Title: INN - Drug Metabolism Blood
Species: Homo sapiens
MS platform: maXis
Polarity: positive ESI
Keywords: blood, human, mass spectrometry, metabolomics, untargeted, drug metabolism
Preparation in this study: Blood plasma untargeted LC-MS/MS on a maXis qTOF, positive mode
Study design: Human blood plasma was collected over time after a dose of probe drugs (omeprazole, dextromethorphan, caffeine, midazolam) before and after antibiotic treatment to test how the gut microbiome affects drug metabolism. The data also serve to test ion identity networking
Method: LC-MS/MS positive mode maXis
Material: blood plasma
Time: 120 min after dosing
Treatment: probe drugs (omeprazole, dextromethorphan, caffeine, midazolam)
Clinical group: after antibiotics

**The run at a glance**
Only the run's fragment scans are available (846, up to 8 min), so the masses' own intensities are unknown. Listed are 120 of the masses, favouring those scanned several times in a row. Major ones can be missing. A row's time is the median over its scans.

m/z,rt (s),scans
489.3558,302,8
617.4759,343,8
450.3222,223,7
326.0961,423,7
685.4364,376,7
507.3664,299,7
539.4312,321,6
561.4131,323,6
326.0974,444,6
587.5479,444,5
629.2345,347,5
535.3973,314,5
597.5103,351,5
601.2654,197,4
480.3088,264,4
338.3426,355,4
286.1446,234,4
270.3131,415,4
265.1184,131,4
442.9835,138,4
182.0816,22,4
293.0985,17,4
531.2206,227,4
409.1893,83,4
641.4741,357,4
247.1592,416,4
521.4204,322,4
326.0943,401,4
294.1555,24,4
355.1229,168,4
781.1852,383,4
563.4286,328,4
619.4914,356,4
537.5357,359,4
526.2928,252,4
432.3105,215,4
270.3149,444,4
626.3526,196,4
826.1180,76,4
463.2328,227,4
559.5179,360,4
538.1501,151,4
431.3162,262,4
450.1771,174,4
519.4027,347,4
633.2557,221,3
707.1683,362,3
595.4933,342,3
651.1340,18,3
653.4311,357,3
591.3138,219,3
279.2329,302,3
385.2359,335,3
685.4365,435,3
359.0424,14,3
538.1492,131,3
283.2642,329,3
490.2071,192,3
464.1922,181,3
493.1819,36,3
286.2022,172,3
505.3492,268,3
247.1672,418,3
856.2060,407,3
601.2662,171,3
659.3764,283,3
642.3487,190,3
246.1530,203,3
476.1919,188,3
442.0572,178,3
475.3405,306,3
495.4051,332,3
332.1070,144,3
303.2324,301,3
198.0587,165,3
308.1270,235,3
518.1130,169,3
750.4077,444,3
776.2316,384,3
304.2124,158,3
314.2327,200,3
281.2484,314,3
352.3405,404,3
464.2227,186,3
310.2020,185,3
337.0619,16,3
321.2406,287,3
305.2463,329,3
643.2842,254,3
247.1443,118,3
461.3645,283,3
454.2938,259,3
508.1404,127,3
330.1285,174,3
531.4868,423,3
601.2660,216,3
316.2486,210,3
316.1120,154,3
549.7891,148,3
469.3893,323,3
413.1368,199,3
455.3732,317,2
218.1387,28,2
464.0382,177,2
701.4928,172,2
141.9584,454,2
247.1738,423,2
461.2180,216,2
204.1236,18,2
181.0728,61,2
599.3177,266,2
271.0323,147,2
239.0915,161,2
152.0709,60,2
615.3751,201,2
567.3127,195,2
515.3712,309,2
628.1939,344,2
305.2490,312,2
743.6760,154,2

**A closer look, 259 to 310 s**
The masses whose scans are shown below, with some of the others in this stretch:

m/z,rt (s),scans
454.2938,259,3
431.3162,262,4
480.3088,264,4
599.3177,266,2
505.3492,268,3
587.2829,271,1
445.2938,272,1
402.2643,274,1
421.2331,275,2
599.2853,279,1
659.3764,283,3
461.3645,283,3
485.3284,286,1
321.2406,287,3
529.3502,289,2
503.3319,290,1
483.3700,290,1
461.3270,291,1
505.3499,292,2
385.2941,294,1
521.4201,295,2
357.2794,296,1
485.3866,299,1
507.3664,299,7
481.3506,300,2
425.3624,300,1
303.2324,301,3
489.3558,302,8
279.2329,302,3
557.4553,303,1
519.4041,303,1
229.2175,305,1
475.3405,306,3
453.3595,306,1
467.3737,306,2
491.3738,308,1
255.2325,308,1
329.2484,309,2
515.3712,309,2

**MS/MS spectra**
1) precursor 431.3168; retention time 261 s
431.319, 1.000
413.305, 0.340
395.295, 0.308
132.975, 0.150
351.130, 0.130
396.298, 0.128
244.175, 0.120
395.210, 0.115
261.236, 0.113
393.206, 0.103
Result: Ion formula probably C27H43O4+.

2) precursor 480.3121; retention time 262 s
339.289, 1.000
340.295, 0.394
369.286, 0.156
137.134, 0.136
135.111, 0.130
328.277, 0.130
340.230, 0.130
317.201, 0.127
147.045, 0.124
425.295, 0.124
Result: A weak lead: LPE 18:1, C23H46NO7P, [M+H]+. A better scan would help confirm this.
Assigned peaks: 137.134 C10H17+ | 147.045 C9H7O2+ | 339.289 C21H39O3+

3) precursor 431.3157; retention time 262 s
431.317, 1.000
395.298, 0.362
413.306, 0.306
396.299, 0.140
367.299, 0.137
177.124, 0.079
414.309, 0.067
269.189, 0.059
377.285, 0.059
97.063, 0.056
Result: Level 3: C27H42O4 | [M+H]+ | CC(CCCC(C)C1CCC2C3C(O)CC4=CC(=O)CCC4(C)C3CCC12C)C(=O)O or isomer. Belongs to Lipids and lipid-like molecules / Steroids and steroid derivatives.
Assigned peaks: 97.063 C6H9O+ | 269.189 C19H25O+ | 367.299 C26H39O+ | 377.285 C27H37O+ | 395.298 C27H39O2+ | 413.306 C27H41O3+ | 431.317 precursor

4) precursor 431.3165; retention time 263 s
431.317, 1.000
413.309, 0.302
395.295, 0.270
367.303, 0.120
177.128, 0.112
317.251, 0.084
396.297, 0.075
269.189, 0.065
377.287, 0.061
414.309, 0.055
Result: Likely CC(CCCC(C)C1CCC2C3C(O)CC4=CC(=O)CCC4(C)C3CCC12C)C(=O)O (C27H42O4, [M+H]+). Likely class: Steroids and steroid derivatives.
Assigned peaks: 177.128 C12H17O+ | 269.189 C19H25O+ | 317.251 C21H33O2+ | 367.303 C26H39O+ | 377.287 C27H37O+ | 395.295 C27H39O2+ | 413.309 C27H41O3+ | 431.317 precursor
Candidates for C27H42O4 [M+H]+, with the chance of each: CC(CCCC(C)C1CCC2C3C(O)CC4=CC(=O)CCC4(C)C3CCC12C)C(=O)O (78%) | CCC1C(=O)C2C3CCC(C(C)CC(C)C(=O)O)C3(C)CCC2C2(C)CCC(=O)CC12 (3%) | none of these (19%)

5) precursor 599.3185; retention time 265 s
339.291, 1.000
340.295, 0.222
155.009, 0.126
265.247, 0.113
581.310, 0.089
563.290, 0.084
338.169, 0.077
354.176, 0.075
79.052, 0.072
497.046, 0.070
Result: Likely the lipid LPI 18:1 (C27H51O12P, [M+H]+).
Assigned peaks: 155.009 C3H8O5P+ | 339.291 C21H39O3+ | 581.310 C27H50O11P+

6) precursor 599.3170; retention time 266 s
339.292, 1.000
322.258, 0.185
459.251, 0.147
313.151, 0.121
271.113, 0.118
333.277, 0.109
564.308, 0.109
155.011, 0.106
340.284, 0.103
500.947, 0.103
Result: A weak lead: LPI 18:1, C27H51O12P, [M+H]+.
Assigned peaks: 313.151 C12H25O9+ | 333.277 C22H37O2+ | 339.292 C21H39O3+

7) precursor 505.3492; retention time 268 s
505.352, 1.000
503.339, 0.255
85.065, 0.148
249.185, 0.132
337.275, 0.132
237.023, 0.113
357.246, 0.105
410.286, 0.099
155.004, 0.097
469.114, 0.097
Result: Ion formula probably C28H50NaO6+. A better scan would help confirm this.

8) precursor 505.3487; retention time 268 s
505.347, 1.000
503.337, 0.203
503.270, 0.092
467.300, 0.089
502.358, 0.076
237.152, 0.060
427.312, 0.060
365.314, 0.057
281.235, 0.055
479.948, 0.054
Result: Ion formula probably C28H50NaO6+. A better scan would help confirm this.

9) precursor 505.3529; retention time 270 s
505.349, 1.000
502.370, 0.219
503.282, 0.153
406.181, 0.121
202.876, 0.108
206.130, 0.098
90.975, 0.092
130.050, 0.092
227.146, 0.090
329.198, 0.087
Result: Ion formula probably C28H50NaO6+. A better scan would help confirm this.

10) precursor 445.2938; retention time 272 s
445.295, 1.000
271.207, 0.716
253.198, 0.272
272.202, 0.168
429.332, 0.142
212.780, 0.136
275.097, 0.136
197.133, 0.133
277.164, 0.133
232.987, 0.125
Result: Composition C27H41O5+; not identified further. A better scan would help confirm this.

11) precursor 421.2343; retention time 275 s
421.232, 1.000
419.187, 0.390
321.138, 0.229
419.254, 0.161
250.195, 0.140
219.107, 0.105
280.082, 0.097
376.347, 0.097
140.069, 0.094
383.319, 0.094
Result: Ion formula probably C18H39NaO7P+. A better scan would help confirm this.

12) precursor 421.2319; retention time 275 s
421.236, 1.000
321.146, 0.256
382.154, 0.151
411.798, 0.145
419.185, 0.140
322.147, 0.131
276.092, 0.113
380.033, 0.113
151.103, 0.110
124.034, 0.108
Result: Composition C18H39NaO7P+; not identified further. A better scan would help confirm this.

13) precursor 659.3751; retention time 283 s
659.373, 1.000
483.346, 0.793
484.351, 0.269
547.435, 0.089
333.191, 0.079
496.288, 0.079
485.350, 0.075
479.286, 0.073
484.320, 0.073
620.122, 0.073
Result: Ion formula probably C35H56NaO10+. A better scan would help confirm this.
Assigned peaks: 483.346 C29H48NaO4+ | 659.373 precursor

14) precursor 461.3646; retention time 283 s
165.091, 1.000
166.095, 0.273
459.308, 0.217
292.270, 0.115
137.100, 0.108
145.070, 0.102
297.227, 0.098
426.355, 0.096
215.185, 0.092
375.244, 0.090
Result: [M+H]+ of C29H48O4; a weak lead is 13'-carboxy-alpha-tocopherol, Cc1c(C)c2c(c(C)c1O)CCC(C)(CCCC(C)CCCC(C)CCCC(C)C(=O)O)O2 or something close to it. Likely class: Prenol lipids.
Assigned peaks: 165.091 C10H13O2+

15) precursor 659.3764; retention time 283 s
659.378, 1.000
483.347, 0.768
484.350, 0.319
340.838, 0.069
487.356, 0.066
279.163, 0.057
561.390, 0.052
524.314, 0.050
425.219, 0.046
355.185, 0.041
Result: Ion formula probably C35H56NaO10+.
Assigned peaks: 355.185 C20H28NaO4+ | 659.378 precursor

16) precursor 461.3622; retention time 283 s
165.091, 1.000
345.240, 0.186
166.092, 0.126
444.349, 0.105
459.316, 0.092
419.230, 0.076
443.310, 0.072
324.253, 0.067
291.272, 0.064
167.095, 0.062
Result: Ion formula probably C29H49O4+. Likely class: Prenol lipids.
Assigned peaks: 165.091 C10H13O2+ | 345.240 C22H33O3+
Candidates for C29H48O4 [M+H]+, with the chance of each: 13'-carboxy-alpha-tocopherol, Cc1c(C)c2c(c(C)c1O)CCC(C)(CCCC(C)CCCC(C)CCCC(C)C(=O)O)O2 (43%) | none of these (57%)

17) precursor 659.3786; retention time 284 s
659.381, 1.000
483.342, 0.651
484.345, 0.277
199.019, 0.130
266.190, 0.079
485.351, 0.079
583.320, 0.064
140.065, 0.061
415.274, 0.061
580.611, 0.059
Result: Ion formula probably C35H56NaO10+. A better scan would help confirm this.
Assigned peaks: 415.274 C22H39O7+ | 483.342 C29H48NaO4+ | 659.381 precursor

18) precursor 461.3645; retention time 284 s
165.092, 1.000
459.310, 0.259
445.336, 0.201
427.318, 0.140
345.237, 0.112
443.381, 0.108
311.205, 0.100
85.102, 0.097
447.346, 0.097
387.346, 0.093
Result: Ion formula probably C29H49O4+. Likely class: Prenol lipids.
Assigned peaks: 85.102 C6H13+ | 165.092 C10H13O2+ | 427.318 C28H43O3+ | 445.336 C28H45O4+ | 447.346 C28H47O4+
Candidates for C29H48O4 [M+H]+, with the chance of each: 13'-carboxy-alpha-tocopherol, Cc1c(C)c2c(c(C)c1O)CCC(C)(CCCC(C)CCCC(C)CCCC(C)C(=O)O)O2 (22%) | none of these (78%)

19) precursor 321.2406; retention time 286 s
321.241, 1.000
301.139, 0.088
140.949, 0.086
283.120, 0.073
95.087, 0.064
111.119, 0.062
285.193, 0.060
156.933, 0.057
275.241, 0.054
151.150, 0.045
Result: Ion formula probably C20H33O3+. A better scan would help confirm this.

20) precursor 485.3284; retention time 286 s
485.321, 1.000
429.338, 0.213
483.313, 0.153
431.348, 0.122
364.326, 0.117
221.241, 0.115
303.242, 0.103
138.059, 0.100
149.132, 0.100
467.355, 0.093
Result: Ion formula probably C28H46NaO5+. Another ion of the same compound would help confirm this.

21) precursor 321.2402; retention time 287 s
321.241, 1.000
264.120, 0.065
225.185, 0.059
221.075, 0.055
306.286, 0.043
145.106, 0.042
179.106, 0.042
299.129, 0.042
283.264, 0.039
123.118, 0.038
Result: Ion formula probably C20H33O3+. A better scan would help confirm this.

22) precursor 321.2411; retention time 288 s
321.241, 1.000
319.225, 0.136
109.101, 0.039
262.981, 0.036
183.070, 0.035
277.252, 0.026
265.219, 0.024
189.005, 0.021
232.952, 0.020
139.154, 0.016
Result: Composition C20H33O3+; not identified further. A better scan would help confirm this.

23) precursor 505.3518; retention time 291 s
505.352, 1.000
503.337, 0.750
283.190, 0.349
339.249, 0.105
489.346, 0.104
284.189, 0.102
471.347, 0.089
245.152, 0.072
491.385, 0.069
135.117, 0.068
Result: Ion formula probably C28H50NaO6+. A better scan would help confirm this.

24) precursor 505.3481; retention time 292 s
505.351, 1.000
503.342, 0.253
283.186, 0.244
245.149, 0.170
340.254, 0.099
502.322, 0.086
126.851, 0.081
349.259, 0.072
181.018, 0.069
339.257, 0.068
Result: Ion formula probably C28H50NaO6+. A better scan would help confirm this.

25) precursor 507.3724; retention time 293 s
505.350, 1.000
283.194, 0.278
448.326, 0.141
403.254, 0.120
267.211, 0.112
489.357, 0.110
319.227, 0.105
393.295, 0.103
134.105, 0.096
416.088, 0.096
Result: Ion formula probably C28H52NaO6+. A better scan would help confirm this.

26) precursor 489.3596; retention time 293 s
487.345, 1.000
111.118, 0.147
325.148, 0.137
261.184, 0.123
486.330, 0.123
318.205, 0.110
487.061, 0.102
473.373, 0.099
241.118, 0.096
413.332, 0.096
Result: Ion formula probably C30H49O5+. A better scan would help confirm this.

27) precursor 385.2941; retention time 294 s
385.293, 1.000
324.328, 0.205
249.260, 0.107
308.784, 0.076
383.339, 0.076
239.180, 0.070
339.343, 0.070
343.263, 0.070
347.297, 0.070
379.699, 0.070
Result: Ion formula probably C22H41O5+. Another ion of the same compound would help confirm this.

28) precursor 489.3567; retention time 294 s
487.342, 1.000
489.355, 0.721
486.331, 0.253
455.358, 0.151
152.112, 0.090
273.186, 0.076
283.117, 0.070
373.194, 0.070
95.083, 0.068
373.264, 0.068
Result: Ion formula probably C30H49O5+. A better scan would help confirm this.

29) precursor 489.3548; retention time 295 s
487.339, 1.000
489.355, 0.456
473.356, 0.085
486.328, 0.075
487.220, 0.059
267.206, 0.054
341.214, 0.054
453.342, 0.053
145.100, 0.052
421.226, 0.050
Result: Ion formula probably C30H49O5+. A better scan would help confirm this.

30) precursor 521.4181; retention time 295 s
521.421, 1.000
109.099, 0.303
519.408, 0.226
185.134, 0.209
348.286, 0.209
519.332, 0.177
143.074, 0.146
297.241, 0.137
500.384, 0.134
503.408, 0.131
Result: Ion formula probably C32H57O5+. A better scan would help confirm this.

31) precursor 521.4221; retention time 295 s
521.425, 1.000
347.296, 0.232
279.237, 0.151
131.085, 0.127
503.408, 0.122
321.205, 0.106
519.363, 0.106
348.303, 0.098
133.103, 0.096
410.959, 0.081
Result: Ion formula probably C32H57O5+. A better scan would help confirm this.

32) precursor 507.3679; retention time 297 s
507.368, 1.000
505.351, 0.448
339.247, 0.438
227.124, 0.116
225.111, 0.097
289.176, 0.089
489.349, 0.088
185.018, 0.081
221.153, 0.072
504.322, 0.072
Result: Ion formula probably C28H52NaO6+. A better scan would help confirm this.

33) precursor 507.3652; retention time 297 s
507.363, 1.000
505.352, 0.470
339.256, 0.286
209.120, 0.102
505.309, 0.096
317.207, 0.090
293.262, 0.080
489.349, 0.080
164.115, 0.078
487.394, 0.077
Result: Ion formula probably C28H52NaO6+. A better scan would help confirm this.

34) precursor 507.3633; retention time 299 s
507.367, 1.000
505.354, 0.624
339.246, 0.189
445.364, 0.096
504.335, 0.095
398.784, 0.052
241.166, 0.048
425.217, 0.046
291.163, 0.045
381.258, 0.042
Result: Ion formula probably C28H52NaO6+. A better scan would help confirm this.

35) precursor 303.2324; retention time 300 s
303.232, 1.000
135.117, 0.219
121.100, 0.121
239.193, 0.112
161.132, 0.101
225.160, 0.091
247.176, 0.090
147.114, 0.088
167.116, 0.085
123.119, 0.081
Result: Ion formula probably C20H31O2+.

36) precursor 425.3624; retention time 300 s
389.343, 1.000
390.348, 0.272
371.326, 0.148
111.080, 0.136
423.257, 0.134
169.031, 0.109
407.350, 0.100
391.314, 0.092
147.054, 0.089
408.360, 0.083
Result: Ion formula probably C26H49O4+.
Assigned peaks: 111.080 C7H11O+ | 389.343 C26H45O2+ | 407.350 C26H47O3+

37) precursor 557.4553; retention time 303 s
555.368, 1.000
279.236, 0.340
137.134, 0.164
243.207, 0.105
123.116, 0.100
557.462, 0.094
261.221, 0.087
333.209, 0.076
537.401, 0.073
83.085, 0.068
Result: Composition C36H61O4+; not identified further. Another ion of the same compound would help confirm this. Some main peaks are unassigned, so the spectrum may be mixed.

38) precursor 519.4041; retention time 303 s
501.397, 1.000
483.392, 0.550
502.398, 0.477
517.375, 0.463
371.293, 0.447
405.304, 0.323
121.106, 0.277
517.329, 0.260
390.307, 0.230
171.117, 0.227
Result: Ion formula probably C32H55O5+. A better scan would help confirm this. Some main peaks are unassigned, so the spectrum may be mixed.

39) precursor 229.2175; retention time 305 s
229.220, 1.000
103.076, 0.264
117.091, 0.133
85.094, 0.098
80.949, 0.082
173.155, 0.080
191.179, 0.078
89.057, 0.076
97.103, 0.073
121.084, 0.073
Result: Precursor loses C4H8 to 173.155. By mass alone: 97.103 C7H13+. No confident formula. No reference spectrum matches.

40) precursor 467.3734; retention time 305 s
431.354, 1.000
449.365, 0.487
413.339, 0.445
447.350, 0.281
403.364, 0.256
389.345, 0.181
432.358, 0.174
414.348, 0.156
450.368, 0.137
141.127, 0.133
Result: Ion formula probably C28H51O5+.
Assigned peaks: 141.127 C9H17O+ | 389.345 C26H45O2+ | 413.339 C28H45O2+ | 431.354 C28H47O3+ | 449.365 C28H49O4+

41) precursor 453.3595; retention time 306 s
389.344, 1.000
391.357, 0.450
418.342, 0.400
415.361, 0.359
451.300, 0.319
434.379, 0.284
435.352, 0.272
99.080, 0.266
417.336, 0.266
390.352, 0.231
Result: Ion formula probably C27H49O5+.
Assigned peaks: 99.080 C6H11O+ | 389.344 C26H45O2+ | 391.357 C26H47O2+ | 417.336 C27H45O3+ | 435.352 C27H47O4+
Candidates for C27H48O5 [M+H]+, with the chance of each: CC(C)CCCC(C)C1CCC2C3CC(OO)C4(OO)CC(O)CCC4(C)C3CCC12C (14%) | 5alpha-cholestan-3beta,6alpha,8beta,15alpha,24S-triol, CC(C)C(O)CCC(C)C1CC(O)C2C1(C)CCC1C3(C)CCC(O)CC3C(O)CC12O (6%) | CC(C)CCCC(C)C1CCC2C3C(O)COC4(OO)CC(O)CCC4(C)C3CCC12C (5%) | none of these (75%)

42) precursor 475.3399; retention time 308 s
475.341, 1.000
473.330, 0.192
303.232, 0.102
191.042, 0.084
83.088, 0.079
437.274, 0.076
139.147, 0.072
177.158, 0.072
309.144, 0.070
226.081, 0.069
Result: Ion formula probably C29H47O5+. A better scan would help confirm this.

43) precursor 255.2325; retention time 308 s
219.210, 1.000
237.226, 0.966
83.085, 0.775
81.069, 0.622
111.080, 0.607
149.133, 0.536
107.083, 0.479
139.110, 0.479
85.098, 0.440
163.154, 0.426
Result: Composition C16H31O2+; not identified further. Some main peaks are unassigned, so the spectrum may be mixed.

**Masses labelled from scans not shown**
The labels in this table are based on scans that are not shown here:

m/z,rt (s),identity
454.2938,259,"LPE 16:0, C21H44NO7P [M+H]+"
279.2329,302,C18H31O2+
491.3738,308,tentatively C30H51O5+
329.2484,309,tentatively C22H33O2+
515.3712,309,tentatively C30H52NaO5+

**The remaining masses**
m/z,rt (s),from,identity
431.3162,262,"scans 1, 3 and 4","likely CC(CCCC(C)C1CCC2C3C(O)CC4=CC(=O)CCC4(C)C3CCC12C)C(=O)O, C27H42O4 [M+H]+"
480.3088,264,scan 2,"tentatively LPE 18:1, C23H46NO7P [M+H]+"
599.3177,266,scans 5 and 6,"likely LPI 18:1, C27H51O12P [M+H]+"
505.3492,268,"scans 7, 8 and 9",tentatively C28H50NaO6+
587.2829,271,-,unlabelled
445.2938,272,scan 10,probably C27H41O5+
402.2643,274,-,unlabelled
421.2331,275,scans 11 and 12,tentatively C18H39NaO7P+
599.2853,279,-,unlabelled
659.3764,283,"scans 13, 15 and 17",tentatively C35H56NaO10+
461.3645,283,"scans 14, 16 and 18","tentatively 13'-carboxy-alpha-tocopherol or an isomer, C29H48O4 [M+H]+"
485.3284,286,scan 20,tentatively C28H46NaO5+
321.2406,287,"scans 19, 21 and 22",tentatively C20H33O3+
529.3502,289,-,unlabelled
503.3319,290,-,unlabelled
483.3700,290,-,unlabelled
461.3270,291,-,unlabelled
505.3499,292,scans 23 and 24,tentatively C28H50NaO6+
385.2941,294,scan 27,tentatively C22H41O5+
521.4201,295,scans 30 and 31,tentatively C32H57O5+
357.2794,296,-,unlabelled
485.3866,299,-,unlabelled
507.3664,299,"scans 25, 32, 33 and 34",tentatively C28H52NaO6+
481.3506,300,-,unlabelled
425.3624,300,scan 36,tentatively C26H49O4+
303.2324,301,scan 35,tentatively C20H31O2+
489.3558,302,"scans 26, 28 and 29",tentatively C30H49O5+
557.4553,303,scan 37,probably C36H61O4+ (the spectrum may be mixed)
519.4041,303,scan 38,tentatively C32H55O5+ (the spectrum may be mixed)
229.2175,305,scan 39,unlabelled
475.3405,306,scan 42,tentatively C29H47O5+
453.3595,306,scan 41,tentatively C27H49O5+
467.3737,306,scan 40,tentatively C28H51O5+
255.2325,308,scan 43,probably C16H31O2+ (the spectrum may be mixed)